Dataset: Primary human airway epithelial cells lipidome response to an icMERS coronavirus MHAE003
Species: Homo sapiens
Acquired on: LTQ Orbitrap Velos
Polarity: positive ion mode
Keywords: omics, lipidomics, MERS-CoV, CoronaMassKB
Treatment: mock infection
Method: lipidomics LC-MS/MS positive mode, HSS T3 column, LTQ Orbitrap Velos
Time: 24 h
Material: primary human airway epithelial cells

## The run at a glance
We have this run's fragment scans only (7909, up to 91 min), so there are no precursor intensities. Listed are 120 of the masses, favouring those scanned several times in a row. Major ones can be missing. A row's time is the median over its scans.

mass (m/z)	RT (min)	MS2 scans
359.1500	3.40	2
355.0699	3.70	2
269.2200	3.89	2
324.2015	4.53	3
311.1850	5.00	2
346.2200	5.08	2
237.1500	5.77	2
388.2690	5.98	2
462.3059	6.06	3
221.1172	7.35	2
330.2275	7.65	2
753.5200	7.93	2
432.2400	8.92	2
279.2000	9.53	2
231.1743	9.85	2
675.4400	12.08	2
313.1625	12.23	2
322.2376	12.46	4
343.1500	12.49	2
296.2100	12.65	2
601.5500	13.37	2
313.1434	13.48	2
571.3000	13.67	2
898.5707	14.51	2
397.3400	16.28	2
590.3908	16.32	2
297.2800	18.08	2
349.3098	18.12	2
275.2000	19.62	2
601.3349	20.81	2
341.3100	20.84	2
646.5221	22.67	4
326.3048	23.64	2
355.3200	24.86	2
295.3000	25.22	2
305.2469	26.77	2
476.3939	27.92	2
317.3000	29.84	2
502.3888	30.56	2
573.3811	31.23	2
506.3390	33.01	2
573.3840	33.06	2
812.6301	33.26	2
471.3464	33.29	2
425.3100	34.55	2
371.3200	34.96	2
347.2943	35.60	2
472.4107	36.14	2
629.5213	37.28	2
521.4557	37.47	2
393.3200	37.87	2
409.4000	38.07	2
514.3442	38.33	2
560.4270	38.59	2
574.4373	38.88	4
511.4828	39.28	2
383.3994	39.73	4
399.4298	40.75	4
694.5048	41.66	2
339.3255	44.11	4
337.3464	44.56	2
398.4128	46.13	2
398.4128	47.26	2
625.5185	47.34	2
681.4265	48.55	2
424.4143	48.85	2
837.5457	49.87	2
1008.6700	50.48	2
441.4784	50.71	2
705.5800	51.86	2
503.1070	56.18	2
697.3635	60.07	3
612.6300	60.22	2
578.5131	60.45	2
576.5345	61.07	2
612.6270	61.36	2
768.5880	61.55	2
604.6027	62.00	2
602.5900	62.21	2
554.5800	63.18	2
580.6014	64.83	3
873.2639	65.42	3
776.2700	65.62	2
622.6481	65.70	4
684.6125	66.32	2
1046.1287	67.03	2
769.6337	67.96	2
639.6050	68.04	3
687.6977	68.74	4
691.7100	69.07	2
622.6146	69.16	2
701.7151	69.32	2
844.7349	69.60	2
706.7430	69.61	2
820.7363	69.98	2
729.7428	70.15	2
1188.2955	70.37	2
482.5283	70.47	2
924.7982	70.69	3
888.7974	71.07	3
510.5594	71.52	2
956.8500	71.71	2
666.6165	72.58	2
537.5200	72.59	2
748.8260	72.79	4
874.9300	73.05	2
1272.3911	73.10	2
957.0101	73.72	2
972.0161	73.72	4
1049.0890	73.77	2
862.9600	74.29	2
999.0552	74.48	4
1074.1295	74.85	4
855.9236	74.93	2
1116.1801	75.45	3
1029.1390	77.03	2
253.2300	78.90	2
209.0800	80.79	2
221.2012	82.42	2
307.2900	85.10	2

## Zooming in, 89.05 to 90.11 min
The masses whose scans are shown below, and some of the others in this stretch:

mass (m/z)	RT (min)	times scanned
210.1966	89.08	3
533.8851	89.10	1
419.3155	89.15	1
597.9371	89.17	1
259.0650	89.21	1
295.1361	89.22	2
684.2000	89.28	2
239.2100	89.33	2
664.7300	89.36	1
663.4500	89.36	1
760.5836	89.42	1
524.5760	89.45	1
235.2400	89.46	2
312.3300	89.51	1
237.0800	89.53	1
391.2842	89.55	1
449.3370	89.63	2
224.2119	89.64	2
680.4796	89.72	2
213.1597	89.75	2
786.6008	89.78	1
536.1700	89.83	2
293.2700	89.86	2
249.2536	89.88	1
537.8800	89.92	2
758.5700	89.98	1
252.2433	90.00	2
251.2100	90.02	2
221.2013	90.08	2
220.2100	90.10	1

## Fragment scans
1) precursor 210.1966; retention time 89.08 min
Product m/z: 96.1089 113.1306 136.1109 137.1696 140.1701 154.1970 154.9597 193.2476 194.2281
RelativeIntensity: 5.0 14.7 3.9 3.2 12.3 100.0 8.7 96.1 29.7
Ion formula C12H24N3+; adduct and structure open. A better scan would help confirm this. Some main peaks are unassigned, so the spectrum may be mixed.

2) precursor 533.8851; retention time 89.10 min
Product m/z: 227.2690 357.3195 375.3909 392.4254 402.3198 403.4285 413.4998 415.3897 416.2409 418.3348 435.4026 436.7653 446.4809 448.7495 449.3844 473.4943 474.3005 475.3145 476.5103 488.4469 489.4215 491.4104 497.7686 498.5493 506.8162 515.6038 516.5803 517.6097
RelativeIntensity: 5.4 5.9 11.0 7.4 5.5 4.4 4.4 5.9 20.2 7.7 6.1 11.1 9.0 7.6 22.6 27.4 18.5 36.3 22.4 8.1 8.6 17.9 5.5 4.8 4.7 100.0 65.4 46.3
Reads as inorganic or metal-containing ion. A better scan would help confirm this. Confidence 0.64.

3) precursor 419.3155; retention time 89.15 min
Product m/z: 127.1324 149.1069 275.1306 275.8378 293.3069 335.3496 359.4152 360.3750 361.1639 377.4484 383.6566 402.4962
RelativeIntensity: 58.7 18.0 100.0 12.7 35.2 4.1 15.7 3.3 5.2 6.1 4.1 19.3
Best ion formula, uncertain: C26H43O4+. A better scan would help confirm this. Some main peaks are unassigned, so the spectrum may be mixed.

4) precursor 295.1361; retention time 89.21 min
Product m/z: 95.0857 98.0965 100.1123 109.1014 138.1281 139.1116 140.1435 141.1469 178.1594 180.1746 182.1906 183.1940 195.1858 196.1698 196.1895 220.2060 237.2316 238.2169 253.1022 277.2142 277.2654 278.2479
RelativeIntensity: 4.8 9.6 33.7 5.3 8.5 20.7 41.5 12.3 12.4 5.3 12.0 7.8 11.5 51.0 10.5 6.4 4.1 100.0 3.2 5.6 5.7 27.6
Low-mass fragments fit 109.1014 C8H13+, 100.1123 C6H14N+, 98.0965 C6H12N+.

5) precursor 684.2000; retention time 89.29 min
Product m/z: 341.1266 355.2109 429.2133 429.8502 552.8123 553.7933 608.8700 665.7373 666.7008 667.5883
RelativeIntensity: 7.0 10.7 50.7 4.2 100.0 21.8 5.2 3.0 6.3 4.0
Reads as siloxane background ion. A better scan would help confirm this. Confidence 0.93.

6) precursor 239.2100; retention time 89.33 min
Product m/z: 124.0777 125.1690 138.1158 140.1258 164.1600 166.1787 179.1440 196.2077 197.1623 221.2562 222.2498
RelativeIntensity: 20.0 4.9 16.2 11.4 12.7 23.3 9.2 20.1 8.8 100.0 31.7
Ion formula C14H27N2O+; adduct and structure open. A better scan would help confirm this. Some main peaks are unassigned, so the spectrum may be mixed.

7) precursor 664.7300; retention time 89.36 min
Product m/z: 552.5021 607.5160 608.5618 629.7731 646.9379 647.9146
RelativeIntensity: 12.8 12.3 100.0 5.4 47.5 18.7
Reads as inorganic or metal-containing ion. Confidence 0.80.

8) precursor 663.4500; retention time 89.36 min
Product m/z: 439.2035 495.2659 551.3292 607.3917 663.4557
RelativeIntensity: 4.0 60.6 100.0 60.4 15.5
Precursor loses C4H8 to 607.3917. Likely Tris(2,4-di-tert-butylphenyl)phosphate, CC(C)(C)c1ccc(OP(=O)(Oc2ccc(C(C)(C)C)cc2C(C)(C)C)Oc2ccc(C(C)(C)C)cc2C(C)(C)C)c(C(C)(C)C)c1 (C42H63O4P, [M+H]+). Confidence 0.80. Class: Organic phosphoric acids and derivatives.
Structure candidates for C42H63O4P [M+H]+, most likely first: 0.80 Tris(2,4-di-tert-butylphenyl)phosphate, CC(C)(C)c1ccc(OP(=O)(Oc2ccc(C(C)(C)C)cc2C(C)(C)C)Oc2ccc(C(C)(C)C)cc2C(C)(C)C)c(C(C)(C)C)c1; 0.04 tris(3,5-ditert-butylphenyl) phosphate, CC(C)(C)c1cc(OP(=O)(Oc2cc(C(C)(C)C)cc(C(C)(C)C)c2)Oc2cc(C(C)(C)C)cc(C(C)(C)C)c2)cc(C(C)(C)C)c1; 0.16 not listed

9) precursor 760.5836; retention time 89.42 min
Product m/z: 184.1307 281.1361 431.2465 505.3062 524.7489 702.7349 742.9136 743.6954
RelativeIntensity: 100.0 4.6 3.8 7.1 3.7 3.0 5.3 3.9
Ion formula C42H83NO8P+; adduct and structure open. A better scan would help confirm this. Some main peaks are unassigned, so the spectrum may be mixed.

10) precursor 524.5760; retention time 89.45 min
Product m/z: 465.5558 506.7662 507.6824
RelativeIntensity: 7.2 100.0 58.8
Best ion formula, uncertain: C35H74NO+.

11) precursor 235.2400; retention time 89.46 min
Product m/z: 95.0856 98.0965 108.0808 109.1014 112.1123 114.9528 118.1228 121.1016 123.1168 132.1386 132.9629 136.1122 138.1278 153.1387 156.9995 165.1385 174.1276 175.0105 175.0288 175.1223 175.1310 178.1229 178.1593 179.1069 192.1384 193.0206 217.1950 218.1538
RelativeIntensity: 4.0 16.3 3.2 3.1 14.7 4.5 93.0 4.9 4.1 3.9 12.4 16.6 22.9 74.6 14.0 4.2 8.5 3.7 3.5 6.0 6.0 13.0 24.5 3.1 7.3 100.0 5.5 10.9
The ion at 118.1228 would be the monomer if this is a proton-bound dimer. Low-mass fragments fit 118.1228 C6H16NO+.

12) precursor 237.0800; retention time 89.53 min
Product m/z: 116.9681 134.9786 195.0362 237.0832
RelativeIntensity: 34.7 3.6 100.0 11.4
Reads as inorganic or metal-containing ion. Confidence 0.93.

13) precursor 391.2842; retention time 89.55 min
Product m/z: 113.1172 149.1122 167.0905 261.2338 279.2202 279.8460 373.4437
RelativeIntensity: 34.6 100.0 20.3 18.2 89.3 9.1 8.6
Best ion formula, uncertain: C24H39O4+. A better scan would help confirm this. Some main peaks are unassigned, so the spectrum may be mixed.

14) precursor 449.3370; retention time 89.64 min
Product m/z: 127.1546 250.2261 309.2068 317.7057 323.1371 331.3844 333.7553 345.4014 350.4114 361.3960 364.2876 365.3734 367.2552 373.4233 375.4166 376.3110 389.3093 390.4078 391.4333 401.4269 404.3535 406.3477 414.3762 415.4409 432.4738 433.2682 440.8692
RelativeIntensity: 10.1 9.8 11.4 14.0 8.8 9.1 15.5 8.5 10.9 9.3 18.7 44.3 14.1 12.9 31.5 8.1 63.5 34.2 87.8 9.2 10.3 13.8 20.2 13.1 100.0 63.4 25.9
Best ion formula, uncertain: C26H45N2O4+. A better scan would help confirm this. Some main peaks are unassigned, so the spectrum may be mixed.

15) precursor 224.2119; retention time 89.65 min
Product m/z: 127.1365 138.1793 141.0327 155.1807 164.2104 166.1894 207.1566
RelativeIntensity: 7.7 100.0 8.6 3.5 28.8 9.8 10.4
Ion formula C13H26N3+; adduct and structure open. A better scan would help confirm this. Some main peaks are unassigned, so the spectrum may be mixed.

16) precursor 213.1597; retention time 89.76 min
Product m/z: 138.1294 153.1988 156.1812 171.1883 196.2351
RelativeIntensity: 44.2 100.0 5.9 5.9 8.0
Precursor loses C2H5NO2 to 138.1294. Best ion formula, uncertain: C11H21N2O2+. Some main peaks are unassigned, so the spectrum may be mixed.

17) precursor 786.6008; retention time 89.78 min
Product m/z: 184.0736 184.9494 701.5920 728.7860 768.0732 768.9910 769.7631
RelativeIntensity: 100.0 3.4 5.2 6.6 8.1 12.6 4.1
[M+H]+ of PC 36:2, C44H84NO8P (rule-based lipid annotation).

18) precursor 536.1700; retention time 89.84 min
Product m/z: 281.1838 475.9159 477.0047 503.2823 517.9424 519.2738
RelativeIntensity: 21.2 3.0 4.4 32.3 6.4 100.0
Reads as siloxane background ion. A better scan would help confirm this. Confidence 0.93.

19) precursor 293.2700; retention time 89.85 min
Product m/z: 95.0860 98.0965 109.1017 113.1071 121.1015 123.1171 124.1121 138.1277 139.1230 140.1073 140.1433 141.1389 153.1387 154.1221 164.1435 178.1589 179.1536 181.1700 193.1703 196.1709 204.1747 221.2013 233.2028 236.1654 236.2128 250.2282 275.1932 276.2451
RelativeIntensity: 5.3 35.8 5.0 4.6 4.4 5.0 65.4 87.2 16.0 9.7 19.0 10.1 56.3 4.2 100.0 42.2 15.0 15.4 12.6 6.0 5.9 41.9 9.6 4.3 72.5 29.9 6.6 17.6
Peaks explained: 164.1435 C11H18N+, 138.1277 C9H16N+. C17H33N4+; most likely C17H32N4 as [M+H]+. No structure assigned. Confidence 0.94.

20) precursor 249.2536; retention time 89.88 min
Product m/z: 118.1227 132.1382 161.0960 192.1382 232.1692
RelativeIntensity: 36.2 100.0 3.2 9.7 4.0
Low-mass fragments fit 132.1382 C7H18NO+, 118.1227 C6H16NO+.

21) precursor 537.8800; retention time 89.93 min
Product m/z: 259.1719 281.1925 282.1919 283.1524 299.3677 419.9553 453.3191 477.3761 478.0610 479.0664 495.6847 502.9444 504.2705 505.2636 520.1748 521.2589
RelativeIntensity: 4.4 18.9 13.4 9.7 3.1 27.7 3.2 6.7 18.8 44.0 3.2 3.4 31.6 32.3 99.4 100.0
Reads as inorganic or metal-containing ion. A better scan would help confirm this. Confidence 0.78.

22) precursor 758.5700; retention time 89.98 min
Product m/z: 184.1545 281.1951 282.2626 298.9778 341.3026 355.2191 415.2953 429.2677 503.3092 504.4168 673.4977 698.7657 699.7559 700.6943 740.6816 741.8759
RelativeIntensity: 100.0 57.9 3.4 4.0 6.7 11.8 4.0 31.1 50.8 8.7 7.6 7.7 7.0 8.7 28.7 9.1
Best ion formula, uncertain: C42H81NO8P+. A better scan would help confirm this.

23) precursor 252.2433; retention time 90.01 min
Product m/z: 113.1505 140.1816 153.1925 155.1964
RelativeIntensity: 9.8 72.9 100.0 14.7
Ion formula C15H30N3+; adduct and structure open. A better scan would help confirm this. Some main peaks are unassigned, so the spectrum may be mixed.

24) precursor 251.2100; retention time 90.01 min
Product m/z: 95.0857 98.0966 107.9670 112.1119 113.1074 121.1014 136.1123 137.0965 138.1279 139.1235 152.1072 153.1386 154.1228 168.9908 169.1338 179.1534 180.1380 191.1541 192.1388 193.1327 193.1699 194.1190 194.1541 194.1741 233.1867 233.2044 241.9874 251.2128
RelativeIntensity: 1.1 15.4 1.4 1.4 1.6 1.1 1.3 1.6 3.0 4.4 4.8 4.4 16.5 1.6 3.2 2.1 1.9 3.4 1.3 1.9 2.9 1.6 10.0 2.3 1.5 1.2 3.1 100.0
Low-mass fragments fit 153.1386 C9H17N2+, 136.1123 C9H14N+, 113.1074 C6H13N2+, 112.1119 C7H14N+, 98.0966 C6H12N+. Candidate ion formulas, none certain: C15H27N2O+ 0.71. Top candidate: [M+H]+ of C15H26N2O.

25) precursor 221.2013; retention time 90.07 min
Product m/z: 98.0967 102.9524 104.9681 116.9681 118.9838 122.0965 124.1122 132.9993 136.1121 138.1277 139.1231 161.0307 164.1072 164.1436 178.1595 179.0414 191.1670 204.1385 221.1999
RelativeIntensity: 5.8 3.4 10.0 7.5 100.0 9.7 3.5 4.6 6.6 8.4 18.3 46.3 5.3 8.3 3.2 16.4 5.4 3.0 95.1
Low-mass fragments fit 164.1436 C11H18N+, 139.1231 C8H15N2+, 138.1277 C9H16N+, 136.1121 C9H14N+, 122.0965 C8H12N+.

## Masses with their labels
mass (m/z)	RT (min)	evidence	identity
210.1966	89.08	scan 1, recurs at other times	probably C12H24N3+ (the spectrum may be mixed) (perhaps background, or a peak's tail)
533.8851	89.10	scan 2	probably an inorganic or metal-containing ion
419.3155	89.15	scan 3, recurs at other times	tentatively C26H43O4+ (the spectrum may be mixed) (perhaps background, or a peak's tail)
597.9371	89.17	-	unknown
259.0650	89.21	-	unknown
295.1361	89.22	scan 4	unknown
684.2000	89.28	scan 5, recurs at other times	probably a siloxane background ion (perhaps background, or a peak's tail)
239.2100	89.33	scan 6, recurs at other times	probably C14H27N2O+ (the spectrum may be mixed) (perhaps background, or a peak's tail)
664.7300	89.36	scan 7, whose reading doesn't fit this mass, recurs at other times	unknown (perhaps background, or a peak's tail)
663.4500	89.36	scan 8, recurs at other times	likely Tris(2,4-di-tert-butylphenyl)phosphate, C42H63O4P [M+H]+, usually a lab contaminant (perhaps background, or a peak's tail)
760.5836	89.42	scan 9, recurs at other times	probably C42H83NO8P+ (the spectrum may be mixed) (perhaps background, or a peak's tail)
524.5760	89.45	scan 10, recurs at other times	tentatively C35H74NO+ (perhaps background, or a peak's tail)
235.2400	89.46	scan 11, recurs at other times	unknown (perhaps background, or a peak's tail)
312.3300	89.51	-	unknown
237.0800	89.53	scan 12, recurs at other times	probably an inorganic or metal-containing ion (perhaps background, or a peak's tail)
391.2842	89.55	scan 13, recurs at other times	tentatively C24H39O4+ (the spectrum may be mixed) (perhaps background, or a peak's tail)
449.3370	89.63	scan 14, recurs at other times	tentatively C26H45N2O4+ (the spectrum may be mixed) (perhaps background, or a peak's tail)
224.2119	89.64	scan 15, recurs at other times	probably C13H26N3+ (the spectrum may be mixed) (perhaps background, or a peak's tail)
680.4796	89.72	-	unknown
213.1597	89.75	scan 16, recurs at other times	tentatively C11H21N2O2+ (the spectrum may be mixed) (perhaps background, or a peak's tail)
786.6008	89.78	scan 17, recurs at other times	PC 36:2, C44H84NO8P [M+H]+ (perhaps background, or a peak's tail)
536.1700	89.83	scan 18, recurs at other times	probably a siloxane background ion (perhaps background, or a peak's tail)
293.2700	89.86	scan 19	probably C17H32N4 [M+H]+
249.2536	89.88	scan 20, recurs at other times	unknown (perhaps background, or a peak's tail)
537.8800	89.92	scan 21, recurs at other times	probably an inorganic or metal-containing ion (perhaps background, or a peak's tail)
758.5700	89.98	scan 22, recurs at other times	tentatively C42H81NO8P+ (perhaps background, or a peak's tail)
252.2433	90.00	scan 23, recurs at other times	probably C15H30N3+ (the spectrum may be mixed) (perhaps background, or a peak's tail)
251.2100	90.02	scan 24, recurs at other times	unknown (perhaps background, or a peak's tail)
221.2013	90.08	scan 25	unknown
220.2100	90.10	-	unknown